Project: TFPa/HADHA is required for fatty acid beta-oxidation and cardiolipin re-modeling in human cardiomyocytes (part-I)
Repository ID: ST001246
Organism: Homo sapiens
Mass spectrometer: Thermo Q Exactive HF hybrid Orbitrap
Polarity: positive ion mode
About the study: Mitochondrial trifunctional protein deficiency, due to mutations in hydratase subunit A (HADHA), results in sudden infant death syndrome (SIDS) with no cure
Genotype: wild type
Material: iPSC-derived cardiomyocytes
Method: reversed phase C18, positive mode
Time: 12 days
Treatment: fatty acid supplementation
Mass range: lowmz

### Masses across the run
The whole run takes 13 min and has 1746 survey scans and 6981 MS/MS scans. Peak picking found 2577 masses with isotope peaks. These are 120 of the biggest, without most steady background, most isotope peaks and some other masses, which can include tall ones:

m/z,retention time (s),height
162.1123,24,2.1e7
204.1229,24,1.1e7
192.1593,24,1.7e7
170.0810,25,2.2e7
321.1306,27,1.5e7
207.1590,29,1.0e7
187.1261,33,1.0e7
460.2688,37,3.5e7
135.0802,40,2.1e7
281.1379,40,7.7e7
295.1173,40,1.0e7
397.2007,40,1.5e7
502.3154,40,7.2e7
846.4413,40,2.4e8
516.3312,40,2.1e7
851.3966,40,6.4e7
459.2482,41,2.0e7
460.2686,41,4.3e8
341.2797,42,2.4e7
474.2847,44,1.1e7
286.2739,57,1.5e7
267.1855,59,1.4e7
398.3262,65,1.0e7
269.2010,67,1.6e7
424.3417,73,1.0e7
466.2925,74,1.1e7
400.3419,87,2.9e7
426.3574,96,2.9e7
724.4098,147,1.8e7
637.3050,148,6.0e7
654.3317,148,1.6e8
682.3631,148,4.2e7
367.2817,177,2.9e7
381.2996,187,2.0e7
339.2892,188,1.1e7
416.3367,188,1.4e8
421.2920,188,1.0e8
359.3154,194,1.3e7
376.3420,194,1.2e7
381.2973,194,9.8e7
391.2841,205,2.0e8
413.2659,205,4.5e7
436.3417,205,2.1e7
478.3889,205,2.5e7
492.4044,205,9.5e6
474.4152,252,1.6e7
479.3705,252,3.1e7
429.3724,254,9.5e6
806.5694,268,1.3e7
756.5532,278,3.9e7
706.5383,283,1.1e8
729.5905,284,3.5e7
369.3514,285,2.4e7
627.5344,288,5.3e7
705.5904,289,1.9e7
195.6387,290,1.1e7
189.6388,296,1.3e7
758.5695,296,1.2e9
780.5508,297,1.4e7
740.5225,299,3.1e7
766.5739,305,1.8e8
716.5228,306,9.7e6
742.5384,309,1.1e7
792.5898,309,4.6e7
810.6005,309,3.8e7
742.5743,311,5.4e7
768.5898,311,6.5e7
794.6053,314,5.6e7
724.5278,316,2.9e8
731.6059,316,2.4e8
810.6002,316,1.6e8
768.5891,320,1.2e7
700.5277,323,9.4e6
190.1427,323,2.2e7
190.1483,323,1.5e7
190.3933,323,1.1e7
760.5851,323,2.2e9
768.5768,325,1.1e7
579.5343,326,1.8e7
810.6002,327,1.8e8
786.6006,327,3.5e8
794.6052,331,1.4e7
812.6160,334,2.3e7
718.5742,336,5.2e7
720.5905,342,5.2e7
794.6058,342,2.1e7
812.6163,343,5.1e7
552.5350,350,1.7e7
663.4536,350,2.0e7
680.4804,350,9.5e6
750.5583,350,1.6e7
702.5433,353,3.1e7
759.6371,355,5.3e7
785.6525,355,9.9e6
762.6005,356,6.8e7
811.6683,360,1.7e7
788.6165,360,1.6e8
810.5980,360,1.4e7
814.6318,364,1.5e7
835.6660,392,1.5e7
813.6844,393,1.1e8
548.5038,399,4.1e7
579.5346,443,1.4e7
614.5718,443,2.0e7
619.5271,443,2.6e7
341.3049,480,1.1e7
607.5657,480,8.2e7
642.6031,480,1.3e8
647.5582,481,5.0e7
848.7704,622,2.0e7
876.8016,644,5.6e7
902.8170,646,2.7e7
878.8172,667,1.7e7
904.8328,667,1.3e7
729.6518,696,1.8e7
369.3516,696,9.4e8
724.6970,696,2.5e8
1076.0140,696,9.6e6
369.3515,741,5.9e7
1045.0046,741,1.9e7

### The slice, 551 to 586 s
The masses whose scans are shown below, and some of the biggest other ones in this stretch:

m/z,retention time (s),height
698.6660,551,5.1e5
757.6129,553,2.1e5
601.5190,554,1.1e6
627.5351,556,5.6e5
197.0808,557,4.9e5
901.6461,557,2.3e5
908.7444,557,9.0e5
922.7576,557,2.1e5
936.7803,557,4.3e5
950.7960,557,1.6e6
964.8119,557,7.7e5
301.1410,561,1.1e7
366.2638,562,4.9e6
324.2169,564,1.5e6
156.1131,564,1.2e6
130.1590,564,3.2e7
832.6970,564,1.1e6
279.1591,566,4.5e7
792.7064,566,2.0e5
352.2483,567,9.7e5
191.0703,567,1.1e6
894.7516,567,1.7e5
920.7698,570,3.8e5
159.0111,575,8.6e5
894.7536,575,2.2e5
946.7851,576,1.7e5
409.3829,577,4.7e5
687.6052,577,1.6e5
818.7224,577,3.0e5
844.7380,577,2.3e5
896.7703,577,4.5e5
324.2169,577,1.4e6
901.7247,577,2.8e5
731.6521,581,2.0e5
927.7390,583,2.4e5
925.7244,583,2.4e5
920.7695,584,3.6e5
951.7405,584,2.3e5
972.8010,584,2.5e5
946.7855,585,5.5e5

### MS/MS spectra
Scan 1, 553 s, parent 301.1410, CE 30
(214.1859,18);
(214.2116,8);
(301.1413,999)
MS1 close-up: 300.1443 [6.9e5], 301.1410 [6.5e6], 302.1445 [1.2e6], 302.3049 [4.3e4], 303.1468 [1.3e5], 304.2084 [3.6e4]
Composition C16H22NaO4+; not identified further. This ion alone may not settle the call.

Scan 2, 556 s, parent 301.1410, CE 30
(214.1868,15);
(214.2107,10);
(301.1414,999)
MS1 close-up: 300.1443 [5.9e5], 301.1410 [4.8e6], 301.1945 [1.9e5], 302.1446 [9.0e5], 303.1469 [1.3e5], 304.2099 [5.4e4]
Composition C16H22NaO4+; not identified further. This ion alone may not settle the call.

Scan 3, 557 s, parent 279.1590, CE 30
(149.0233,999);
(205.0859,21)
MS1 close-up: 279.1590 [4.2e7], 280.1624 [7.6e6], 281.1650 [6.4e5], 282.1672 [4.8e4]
[M+H]+ of C16H22O4; a weak lead is Dibutyl phthalate, CCCCOC(=O)c1ccccc1C(=O)OCCCC or something close to it. Likely class: Benzene and substituted derivatives.
Ranked candidates for C16H22O4 [M+H]+: Dibutyl phthalate, CCCCOC(=O)c1ccccc1C(=O)OCCCC 0.44; Diisobutyl phthalate, CC(C)COC(=O)c1ccccc1C(=O)OCC(C)C 0.06; Octyl hydrogen phthalate, CCCCCCCCOC(=O)c1ccccc1C(=O)O 0.05; none of these 0.45
Peaks: 149.0233 C8H5O3+

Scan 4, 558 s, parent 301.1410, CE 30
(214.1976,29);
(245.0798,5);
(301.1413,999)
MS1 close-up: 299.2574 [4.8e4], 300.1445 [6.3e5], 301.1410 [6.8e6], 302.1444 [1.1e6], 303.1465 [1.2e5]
Composition C16H22NaO4+; not identified further. This ion alone may not settle the call.

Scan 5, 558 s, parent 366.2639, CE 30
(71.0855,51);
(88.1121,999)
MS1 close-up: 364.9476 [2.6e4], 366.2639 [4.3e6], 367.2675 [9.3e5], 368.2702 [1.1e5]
Ion formula probably C21H36NO4+.
Peaks: 88.1121 C5H14N+; 71.0855 C5H11+

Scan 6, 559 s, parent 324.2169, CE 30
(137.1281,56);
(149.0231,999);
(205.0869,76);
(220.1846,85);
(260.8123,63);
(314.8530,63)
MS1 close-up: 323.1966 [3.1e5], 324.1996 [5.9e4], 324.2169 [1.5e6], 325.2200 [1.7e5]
Composition C18H30NO4+; not identified further. Likely class: Benzene and substituted derivatives. This scan alone may not settle the call.
Peaks: 149.0231 C8H5O3+

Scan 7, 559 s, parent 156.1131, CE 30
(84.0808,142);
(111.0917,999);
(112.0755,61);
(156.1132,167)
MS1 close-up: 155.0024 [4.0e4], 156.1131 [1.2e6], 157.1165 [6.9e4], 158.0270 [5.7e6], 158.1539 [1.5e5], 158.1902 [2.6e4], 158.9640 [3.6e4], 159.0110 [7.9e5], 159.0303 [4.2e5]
Likely formula C7H13N3O ([M+H]+, ion C7H14N3O+).
Peaks: 156.1132 C7H14N3O+ precursor; 112.0755 C6H10NO+ (CH4N2 lost); 111.0917 C6H11N2+ (CH3NO lost); 84.0808 C5H10N+ (C2H4N2O lost)

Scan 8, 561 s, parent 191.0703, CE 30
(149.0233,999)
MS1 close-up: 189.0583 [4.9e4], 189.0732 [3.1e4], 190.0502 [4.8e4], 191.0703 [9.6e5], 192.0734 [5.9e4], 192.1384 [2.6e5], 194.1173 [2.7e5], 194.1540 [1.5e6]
Composition C11H11O3+; not identified further.
Ranked candidates for C11H12O4 [M+H-H2O]+: 2-propoxycarbonylbenzoic acid, CCCOC(=O)c1ccccc1C(=O)O 0.40; none of these 0.60
Peaks: 149.0233 C8H5O3+ (C3H6 lost)

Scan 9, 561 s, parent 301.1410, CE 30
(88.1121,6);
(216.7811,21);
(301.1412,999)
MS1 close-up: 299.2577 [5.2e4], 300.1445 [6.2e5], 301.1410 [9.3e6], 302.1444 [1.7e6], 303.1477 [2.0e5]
Composition C16H22NaO4+; not identified further. This ion alone may not settle the call.

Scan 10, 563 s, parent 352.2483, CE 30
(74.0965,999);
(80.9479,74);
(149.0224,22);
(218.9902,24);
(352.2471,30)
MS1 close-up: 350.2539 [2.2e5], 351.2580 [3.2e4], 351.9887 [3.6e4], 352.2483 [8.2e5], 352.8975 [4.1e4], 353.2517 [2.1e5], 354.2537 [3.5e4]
Ion formula probably C20H34NO4+. This scan alone may not settle the call.
Peaks: 352.2471 C20H34NO4+ precursor; 74.0965 C4H12N+

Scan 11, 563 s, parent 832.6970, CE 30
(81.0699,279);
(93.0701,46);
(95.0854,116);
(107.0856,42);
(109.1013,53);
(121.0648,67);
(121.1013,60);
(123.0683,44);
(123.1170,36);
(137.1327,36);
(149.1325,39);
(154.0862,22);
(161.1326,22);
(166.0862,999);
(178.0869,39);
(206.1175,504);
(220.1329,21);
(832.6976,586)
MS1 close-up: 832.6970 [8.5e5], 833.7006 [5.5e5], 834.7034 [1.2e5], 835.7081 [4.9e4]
Fragments with one fitting formula: 166.0862 C9H12NO2+, 121.1013 C9H13+, 121.0648 C8H9O+, 109.1013 C8H13+, 95.0854 C7H11+, 81.0699 C6H9+. Formula: undetermined. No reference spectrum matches.

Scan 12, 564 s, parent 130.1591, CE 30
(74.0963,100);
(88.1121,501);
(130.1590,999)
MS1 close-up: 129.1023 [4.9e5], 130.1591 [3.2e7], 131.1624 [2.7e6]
Composition C8H20N+; not identified further.
Peaks: 130.1590 C8H20N+ precursor; 88.1121 C5H14N+ (C3H6 lost); 74.0963 C4H12N+ (C4H8 lost)

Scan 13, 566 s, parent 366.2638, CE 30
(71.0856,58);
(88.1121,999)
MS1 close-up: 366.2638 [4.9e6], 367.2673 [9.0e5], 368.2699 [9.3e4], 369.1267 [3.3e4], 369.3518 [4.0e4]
Ion formula probably C21H36NO4+.
Peaks: 88.1121 C5H14N+; 71.0856 C5H11+

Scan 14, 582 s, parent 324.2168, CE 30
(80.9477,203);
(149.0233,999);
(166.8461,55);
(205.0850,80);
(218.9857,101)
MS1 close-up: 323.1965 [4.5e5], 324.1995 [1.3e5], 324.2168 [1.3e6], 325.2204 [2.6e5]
Likely formula C18H26O4 ([M+NH4]+, ion C18H30NO4+).
Ranked candidates for C18H26O4 [M+NH4]+: 1-O-butyl 2-O-hexyl benzene-1,2-dicarboxylate, CCCCCCOC(=O)c1ccccc1C(=O)OCCCC 0.12; none of these 0.88
Peaks: 149.0233 C8H5O3+

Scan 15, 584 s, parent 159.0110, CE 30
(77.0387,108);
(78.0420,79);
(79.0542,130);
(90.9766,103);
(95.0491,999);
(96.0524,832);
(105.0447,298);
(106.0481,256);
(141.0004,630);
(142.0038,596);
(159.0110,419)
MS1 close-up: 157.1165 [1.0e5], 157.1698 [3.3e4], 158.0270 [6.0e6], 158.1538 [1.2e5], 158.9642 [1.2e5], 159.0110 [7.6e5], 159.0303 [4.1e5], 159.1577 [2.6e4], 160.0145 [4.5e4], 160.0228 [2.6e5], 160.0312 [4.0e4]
C6H6O3S, seen as [M+H]+; assigned to Benzenesulfonic acid, O=S(=O)(O)c1ccccc1.

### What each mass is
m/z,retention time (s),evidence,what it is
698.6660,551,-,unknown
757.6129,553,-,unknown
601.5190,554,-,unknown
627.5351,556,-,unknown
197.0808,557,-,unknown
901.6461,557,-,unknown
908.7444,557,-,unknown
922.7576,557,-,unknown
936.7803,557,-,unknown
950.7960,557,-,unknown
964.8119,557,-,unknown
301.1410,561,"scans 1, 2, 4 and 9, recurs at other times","probably C16H22NaO4+ (perhaps background, or a peak's tail)"
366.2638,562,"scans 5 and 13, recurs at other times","tentatively C21H36NO4+ (perhaps background, or a peak's tail)"
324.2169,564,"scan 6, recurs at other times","probably C18H30NO4+ (perhaps background, or a peak's tail)"
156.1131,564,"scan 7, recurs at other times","probably C7H13N3O [M+H]+ (perhaps background, or a peak's tail)"
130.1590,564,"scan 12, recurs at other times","C8H20N+ (perhaps background, or a peak's tail)"
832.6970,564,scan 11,unknown
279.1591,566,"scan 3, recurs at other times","tentatively Dibutyl phthalate or an isomer, C16H22O4 [M+H]+, usually a lab contaminant (perhaps background, or a peak's tail)"
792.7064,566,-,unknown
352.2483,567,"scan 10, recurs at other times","tentatively C20H34NO4+ (perhaps background, or a peak's tail)"
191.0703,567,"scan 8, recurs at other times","C11H11O3+ (perhaps background, or a peak's tail)"
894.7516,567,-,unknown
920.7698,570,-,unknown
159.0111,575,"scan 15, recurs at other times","likely Benzenesulfonic acid, C6H6O3S [M+H]+, usually a lab contaminant (perhaps background, or a peak's tail)"
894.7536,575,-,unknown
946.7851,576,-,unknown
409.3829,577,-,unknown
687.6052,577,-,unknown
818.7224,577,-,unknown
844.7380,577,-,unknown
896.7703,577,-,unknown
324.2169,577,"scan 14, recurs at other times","probably C18H26O4 [M+NH4]+ (perhaps background, or a peak's tail)"
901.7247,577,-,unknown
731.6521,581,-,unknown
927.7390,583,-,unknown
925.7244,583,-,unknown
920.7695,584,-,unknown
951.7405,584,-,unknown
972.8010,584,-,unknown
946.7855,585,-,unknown